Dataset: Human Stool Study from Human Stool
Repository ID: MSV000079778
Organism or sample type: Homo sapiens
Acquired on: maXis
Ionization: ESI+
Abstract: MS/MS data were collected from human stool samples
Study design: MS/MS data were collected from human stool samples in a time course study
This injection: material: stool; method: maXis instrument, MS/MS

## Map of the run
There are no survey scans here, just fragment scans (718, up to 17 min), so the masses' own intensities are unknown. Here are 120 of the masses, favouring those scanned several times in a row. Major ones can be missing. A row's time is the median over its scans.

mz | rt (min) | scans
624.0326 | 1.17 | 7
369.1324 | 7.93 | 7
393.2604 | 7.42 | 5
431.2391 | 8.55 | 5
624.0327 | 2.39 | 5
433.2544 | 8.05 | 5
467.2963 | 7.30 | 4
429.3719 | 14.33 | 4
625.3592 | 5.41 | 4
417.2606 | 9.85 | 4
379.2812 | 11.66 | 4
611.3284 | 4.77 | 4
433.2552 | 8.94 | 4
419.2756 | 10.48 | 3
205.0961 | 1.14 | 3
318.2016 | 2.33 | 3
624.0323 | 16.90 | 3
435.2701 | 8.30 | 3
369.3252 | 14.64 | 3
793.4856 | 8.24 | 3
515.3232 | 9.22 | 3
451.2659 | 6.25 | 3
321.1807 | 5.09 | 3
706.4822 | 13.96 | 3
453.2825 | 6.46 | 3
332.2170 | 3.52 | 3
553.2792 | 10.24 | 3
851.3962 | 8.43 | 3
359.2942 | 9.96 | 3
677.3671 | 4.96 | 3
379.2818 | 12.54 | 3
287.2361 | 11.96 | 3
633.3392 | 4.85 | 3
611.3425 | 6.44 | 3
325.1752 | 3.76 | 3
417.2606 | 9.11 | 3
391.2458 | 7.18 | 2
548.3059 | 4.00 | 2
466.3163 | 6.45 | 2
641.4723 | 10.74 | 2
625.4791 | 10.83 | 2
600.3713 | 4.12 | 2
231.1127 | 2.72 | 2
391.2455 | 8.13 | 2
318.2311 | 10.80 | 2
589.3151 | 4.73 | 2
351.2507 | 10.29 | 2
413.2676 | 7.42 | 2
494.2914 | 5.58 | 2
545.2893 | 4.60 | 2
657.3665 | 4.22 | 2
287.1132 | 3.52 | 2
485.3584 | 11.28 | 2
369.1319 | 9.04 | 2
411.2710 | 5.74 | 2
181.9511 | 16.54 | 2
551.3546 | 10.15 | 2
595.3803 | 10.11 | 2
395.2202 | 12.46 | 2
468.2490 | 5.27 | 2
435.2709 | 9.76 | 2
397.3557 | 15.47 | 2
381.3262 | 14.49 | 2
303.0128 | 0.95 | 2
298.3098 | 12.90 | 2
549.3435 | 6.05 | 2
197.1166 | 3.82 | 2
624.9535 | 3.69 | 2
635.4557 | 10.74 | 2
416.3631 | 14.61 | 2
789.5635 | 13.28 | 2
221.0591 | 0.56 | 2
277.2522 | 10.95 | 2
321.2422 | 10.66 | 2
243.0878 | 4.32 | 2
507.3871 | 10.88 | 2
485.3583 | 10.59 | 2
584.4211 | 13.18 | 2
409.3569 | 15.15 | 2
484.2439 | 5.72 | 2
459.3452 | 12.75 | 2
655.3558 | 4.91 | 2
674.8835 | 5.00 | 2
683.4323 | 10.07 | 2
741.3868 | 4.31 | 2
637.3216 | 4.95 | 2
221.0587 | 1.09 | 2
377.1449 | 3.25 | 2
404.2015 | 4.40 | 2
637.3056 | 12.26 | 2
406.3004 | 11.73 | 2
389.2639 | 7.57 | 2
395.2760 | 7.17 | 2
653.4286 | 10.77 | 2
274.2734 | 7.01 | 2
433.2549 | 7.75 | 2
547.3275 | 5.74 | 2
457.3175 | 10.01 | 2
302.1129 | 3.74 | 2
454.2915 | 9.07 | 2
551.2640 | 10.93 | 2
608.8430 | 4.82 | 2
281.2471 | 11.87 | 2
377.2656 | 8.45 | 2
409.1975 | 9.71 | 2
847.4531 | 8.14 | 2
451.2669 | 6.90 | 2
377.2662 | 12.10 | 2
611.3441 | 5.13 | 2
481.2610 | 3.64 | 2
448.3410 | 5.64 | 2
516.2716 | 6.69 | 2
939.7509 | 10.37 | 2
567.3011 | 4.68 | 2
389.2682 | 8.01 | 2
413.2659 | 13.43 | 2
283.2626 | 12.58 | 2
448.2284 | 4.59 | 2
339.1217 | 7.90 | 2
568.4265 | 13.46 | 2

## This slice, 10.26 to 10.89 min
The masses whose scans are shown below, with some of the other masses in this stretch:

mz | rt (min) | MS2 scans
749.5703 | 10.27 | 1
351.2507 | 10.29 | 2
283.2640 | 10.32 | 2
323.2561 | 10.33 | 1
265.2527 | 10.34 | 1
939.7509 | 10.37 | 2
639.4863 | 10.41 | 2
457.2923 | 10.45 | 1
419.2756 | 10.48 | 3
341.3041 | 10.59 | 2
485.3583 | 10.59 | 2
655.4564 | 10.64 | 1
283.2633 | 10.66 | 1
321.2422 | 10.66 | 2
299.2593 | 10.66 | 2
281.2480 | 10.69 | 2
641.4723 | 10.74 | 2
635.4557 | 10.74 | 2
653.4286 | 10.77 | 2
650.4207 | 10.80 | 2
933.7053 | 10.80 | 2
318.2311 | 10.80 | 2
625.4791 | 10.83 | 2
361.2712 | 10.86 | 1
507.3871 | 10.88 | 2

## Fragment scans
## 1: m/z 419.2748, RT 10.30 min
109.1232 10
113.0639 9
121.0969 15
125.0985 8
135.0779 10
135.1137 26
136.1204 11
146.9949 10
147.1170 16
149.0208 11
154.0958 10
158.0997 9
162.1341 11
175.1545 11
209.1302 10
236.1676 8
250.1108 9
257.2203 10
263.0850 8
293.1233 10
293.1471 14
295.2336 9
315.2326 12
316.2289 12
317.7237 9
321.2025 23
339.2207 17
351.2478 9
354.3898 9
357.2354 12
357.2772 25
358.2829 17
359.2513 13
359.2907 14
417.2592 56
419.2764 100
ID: Mass differences fit C2H4O2 to 359.2513, C6H10O5 to 257.2203.

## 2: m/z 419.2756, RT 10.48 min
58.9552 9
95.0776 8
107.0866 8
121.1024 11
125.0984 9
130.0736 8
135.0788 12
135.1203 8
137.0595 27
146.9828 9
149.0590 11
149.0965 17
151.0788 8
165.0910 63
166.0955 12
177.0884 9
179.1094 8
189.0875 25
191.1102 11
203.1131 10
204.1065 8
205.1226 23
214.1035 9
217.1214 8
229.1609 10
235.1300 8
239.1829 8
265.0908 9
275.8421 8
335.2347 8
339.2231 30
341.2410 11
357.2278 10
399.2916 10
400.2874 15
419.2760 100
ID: By mass alone: 121.1024 C9H13+, 107.0866 C8H11+. Candidate ion formulas, none certain: C20H39N2O7+, score 0.12.

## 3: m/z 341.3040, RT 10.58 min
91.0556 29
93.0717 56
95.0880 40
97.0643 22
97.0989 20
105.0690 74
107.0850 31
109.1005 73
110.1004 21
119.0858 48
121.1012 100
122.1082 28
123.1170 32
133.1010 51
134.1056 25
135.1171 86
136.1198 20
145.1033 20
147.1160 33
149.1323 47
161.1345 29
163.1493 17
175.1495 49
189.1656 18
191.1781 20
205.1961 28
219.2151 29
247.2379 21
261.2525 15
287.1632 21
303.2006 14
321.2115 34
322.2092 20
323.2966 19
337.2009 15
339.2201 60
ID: Likely formula C21H40O3 ([M+H]+, ion C21H41O3+). Confidence 0.87.
Peaks:
  323.2966 C21H39O2+ (loss of H2O)
  175.1495 C13H19+
  163.1493 C12H19+
  149.1323 C11H17+
  147.1160 C11H15+
  135.1171 C10H15+
  133.1010 C10H13+
  123.1170 C9H15+
  121.1012 C9H13+
  119.0858 C9H11+
  109.1005 C8H13+
  107.0850 C8H11+
  105.0690 C8H9+
  97.0643 C6H9O+
  91.0556 C7H7+

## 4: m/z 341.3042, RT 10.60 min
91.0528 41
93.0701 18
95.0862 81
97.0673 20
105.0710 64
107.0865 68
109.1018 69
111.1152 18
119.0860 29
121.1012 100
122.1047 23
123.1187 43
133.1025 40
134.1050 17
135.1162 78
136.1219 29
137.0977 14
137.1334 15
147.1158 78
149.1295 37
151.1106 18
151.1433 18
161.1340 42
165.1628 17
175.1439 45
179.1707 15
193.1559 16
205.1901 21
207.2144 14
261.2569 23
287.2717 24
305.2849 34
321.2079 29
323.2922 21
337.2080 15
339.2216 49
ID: Tentative composition C21H41O3+. This scan alone may not settle the call. Confidence 0.79.
Peaks:
  323.2922 C21H39O2+ (loss of H2O)
  305.2849 C21H37O+ (loss of 2 H2O)
  287.2717 C21H35+ (loss of 3 H2O)
  261.2569 C19H33+
  165.1628 C12H21+ (loss of C9H20O3)
  161.1340 C12H17+
  151.1106 C10H15O+
  147.1158 C11H15+
  137.1334 C10H17+
  137.0977 C9H13O+
  135.1162 C10H15+
  133.1025 C10H13+
  121.1012 C9H13+
  119.0860 C9H11+
  111.1152 C8H15+
  109.1018 C8H13+
  107.0865 C8H11+
  105.0710 C8H9+
  95.0862 C7H11+
  93.0701 C7H9+
  91.0528 C7H7+

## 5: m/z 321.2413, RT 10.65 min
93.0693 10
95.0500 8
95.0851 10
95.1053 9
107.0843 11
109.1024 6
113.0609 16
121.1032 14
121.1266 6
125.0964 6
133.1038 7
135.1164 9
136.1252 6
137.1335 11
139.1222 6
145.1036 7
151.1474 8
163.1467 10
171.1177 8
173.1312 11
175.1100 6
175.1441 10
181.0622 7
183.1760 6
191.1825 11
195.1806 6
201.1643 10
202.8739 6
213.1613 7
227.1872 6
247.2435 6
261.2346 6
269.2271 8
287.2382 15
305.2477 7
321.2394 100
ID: Tentative composition C20H33O3+.

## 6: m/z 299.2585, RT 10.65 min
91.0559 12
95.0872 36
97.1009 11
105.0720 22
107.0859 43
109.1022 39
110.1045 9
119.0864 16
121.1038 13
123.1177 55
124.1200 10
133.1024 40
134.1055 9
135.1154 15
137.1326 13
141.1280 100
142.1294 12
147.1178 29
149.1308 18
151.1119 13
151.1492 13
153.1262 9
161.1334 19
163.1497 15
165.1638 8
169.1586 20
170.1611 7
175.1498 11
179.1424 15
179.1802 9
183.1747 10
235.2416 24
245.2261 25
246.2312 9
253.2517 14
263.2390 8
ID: Tentative composition C18H35O3+. This scan alone may not settle the call. Confidence 0.86.
Peaks:
  263.2390 C18H31O+ (loss of 2 H2O)
  253.2517 C17H33O+ (loss of CH2O2)
  245.2261 C18H29+ (loss of 3 H2O)
  235.2416 C17H31+ (loss of CH2O2 + H2O)
  183.1747 C12H23O+ (loss of C6H12O2)
  179.1802 C13H23+ (loss of C5H12O3)
  169.1586 C11H21O+ (loss of C7H14O2)
  165.1638 C12H21+ (loss of C6H14O3)
  163.1497 C12H19+
  161.1334 C12H17+
  153.1262 C10H17O+ (loss of C8H18O2)
  151.1492 C11H19+ (loss of C7H16O3)
  151.1119 C10H15O+
  149.1308 C11H17+
  147.1178 C11H15+
  141.1280 C9H17O+ (loss of C9H18O2)
  137.1326 C10H17+ (loss of C8H18O3)
  135.1154 C10H15+
  133.1024 C10H13+
  123.1177 C9H15+ (loss of C9H20O3)
  119.0864 C9H11+
  109.1022 C8H13+ (loss of C10H22O3)
  107.0859 C8H11+
  97.1009 C7H13+
  95.0872 C7H11+
  91.0559 C7H7+

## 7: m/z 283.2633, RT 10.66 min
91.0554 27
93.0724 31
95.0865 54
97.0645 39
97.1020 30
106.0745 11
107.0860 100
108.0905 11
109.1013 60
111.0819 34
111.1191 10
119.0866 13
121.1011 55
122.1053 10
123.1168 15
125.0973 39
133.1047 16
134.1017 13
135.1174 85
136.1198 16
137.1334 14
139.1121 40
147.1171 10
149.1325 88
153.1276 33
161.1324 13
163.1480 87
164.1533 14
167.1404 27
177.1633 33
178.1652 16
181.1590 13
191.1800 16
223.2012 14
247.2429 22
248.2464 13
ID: Tentative composition C18H35O2+. This scan alone may not settle the call. Confidence 0.81.
Peaks:
  247.2429 C18H31+ (loss of 2 H2O)
  181.1590 C12H21O+ (loss of C6H14O)
  153.1276 C10H17O+ (loss of C8H18O)
  149.1325 C11H17+
  147.1171 C11H15+
  139.1121 C9H15O+ (loss of C9H20O)
  137.1334 C10H17+ (loss of C8H18O2)
  135.1174 C10H15+
  125.0973 C8H13O+ (loss of C10H22O)
  123.1168 C9H15+ (loss of C9H20O2)
  121.1011 C9H13+
  119.0866 C9H11+
  111.0819 C7H11O+ (loss of C11H24O)
  109.1013 C8H13+ (loss of C10H22O2)
  107.0860 C8H11+
  97.1020 C7H13+ (loss of C11H22O2)
  97.0645 C6H9O+ (loss of C12H26O)
  95.0865 C7H11+ (loss of C11H24O2)
  91.0554 C7H7+

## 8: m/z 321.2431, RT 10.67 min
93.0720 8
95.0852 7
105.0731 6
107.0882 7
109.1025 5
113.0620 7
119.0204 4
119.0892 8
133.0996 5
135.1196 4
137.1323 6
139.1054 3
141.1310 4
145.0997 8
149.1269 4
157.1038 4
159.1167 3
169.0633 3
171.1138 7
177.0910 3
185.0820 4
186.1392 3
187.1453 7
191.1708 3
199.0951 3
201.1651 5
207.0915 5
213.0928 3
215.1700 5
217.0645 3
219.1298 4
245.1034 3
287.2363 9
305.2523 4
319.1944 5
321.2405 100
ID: Ion formula C20H33O3+; adduct and structure open.

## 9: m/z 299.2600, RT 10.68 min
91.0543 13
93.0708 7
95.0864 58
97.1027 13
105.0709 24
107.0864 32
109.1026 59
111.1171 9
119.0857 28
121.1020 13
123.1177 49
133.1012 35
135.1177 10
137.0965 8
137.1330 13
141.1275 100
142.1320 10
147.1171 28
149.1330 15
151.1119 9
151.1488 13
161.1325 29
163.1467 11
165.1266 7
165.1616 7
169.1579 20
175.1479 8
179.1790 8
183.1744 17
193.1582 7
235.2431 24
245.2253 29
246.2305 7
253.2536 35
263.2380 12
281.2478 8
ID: Tentative composition C18H35O3+. This scan alone may not settle the call. Confidence 0.87.
Peaks:
  281.2478 C18H33O2+ (loss of H2O)
  263.2380 C18H31O+ (loss of 2 H2O)
  253.2536 C17H33O+ (loss of CH2O2)
  245.2253 C18H29+ (loss of 3 H2O)
  235.2431 C17H31+ (loss of CH2O2 + H2O)
  183.1744 C12H23O+ (loss of C6H12O2)
  179.1790 C13H23+ (loss of C5H12O3)
  169.1579 C11H21O+ (loss of C7H14O2)
  163.1467 C12H19+
  161.1325 C12H17+
  151.1488 C11H19+ (loss of C7H16O3)
  151.1119 C10H15O+
  149.1330 C11H17+
  147.1171 C11H15+
  141.1275 C9H17O+ (loss of C9H18O2)
  137.1330 C10H17+ (loss of C8H18O3)
  137.0965 C9H13O+
  135.1177 C10H15+
  133.1012 C10H13+
  123.1177 C9H15+ (loss of C9H20O3)
  121.1020 C9H13+
  119.0857 C9H11+
  111.1171 C8H15+ (loss of C10H20O3)
  109.1026 C8H13+ (loss of C10H22O3)
  107.0864 C8H11+
  105.0709 C8H9+
  97.1027 C7H13+
  95.0864 C7H11+
  93.0708 C7H9+
  91.0543 C7H7+

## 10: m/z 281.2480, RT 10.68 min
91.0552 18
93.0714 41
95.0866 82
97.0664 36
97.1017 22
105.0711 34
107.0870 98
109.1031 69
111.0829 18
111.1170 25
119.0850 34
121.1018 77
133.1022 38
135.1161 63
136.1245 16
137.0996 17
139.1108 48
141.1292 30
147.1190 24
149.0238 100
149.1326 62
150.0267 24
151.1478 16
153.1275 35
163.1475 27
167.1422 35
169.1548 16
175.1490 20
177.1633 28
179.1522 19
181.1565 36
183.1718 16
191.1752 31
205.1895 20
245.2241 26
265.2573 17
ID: Ion formula C18H33O2+; adduct and structure open. Confidence 1.00.
Peaks:
  245.2241 C18H29+ (loss of 2 H2O)
  181.1565 C12H21O+ (loss of C6H12O)
  177.1633 C13H21+ (loss of C5H12O2)
  167.1422 C11H19O+ (loss of C7H14O)
  163.1475 C12H19+ (loss of C6H14O2)
  153.1275 C10H17O+ (loss of C8H16O)
  151.1478 C11H19+ (loss of C7H14O2)
  149.1326 C11H17+ (loss of C7H16O2)
  139.1108 C9H15O+ (loss of C9H18O)
  135.1161 C10H15+ (loss of C8H18O2)
  133.1022 C10H13+
  121.1018 C9H13+ (loss of C9H20O2)
  119.0850 C9H11+
  111.1170 C8H15+ (loss of C10H18O2)
  107.0870 C8H11+ (loss of C10H22O2)
  105.0711 C8H9+
  97.1017 C7H13+ (loss of C11H20O2)
  97.0664 C6H9O+ (loss of C12H24O)
  95.0866 C7H11+ (loss of C11H22O2)
  93.0714 C7H9+ (loss of C11H24O2)
  91.0552 C7H7+

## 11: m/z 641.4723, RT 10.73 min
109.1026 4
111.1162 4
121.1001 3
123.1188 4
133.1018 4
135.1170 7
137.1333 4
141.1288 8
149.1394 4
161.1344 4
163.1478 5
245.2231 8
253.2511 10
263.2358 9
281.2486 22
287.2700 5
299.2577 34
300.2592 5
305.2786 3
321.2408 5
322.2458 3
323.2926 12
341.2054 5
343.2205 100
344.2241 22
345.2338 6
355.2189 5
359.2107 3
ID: By mass alone: 141.1288 C9H17O+. Candidate ion formulas, none certain: C35H65N2O8+, score 0.13.

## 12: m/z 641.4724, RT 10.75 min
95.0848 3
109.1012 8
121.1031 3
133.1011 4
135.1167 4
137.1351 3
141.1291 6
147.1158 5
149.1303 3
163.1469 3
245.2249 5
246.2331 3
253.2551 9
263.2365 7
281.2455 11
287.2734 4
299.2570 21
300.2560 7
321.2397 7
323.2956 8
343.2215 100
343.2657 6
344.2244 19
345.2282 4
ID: By mass alone: 141.1291 C9H17O+. Candidate ion formulas, none certain: C35H65N2O8+, score 0.09.

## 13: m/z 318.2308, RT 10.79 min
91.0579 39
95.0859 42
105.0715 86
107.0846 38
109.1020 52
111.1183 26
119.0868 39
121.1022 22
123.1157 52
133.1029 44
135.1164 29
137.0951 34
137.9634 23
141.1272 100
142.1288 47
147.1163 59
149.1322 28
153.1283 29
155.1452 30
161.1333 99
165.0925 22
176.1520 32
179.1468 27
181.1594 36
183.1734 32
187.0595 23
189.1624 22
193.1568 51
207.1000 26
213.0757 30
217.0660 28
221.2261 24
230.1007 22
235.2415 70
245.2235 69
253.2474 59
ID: By mass alone: 111.1183 C8H15+, 109.1020 C8H13+, 95.0859 C7H11+.

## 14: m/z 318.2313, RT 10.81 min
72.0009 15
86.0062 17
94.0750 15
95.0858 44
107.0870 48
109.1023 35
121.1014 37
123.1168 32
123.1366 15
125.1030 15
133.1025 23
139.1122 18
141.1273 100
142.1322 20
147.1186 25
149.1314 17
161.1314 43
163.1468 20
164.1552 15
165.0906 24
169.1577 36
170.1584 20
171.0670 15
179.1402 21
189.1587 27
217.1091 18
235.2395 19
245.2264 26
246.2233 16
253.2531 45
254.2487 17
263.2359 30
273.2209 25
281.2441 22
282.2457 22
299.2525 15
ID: By mass alone: 109.1023 C8H13+, 107.0870 C8H11+.

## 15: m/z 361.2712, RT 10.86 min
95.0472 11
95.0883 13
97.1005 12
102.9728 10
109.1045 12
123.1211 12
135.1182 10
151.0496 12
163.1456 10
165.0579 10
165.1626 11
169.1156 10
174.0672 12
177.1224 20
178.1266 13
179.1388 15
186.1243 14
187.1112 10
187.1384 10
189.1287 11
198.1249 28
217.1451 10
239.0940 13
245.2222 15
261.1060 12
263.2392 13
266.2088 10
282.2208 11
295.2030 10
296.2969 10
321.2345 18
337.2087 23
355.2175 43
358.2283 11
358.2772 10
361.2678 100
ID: By mass alone: 135.1182 C10H15+, 97.1005 C7H13+.

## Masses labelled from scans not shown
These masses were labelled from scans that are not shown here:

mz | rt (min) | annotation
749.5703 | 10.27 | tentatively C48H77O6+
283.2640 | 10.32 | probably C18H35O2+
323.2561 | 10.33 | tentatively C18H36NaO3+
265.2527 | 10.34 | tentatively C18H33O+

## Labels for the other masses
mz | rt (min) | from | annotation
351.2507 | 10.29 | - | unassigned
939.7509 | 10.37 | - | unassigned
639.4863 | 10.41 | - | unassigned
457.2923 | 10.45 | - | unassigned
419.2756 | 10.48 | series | likely an ethoxylated polymer, one of a series 44.026 Da apart in neutral mass
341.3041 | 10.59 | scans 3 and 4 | probably C21H40O3 [M+H]+
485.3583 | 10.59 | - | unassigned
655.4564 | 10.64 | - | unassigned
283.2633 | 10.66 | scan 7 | tentatively C18H35O2+
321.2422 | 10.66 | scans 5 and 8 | tentatively C20H33O3+
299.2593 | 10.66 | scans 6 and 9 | tentatively C18H35O3+
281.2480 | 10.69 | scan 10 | C18H33O2+
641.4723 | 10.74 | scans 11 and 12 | unassigned
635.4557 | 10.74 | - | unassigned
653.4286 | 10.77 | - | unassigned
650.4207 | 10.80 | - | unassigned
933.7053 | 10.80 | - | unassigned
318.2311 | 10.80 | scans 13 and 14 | unassigned
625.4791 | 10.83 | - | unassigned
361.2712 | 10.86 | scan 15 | unassigned
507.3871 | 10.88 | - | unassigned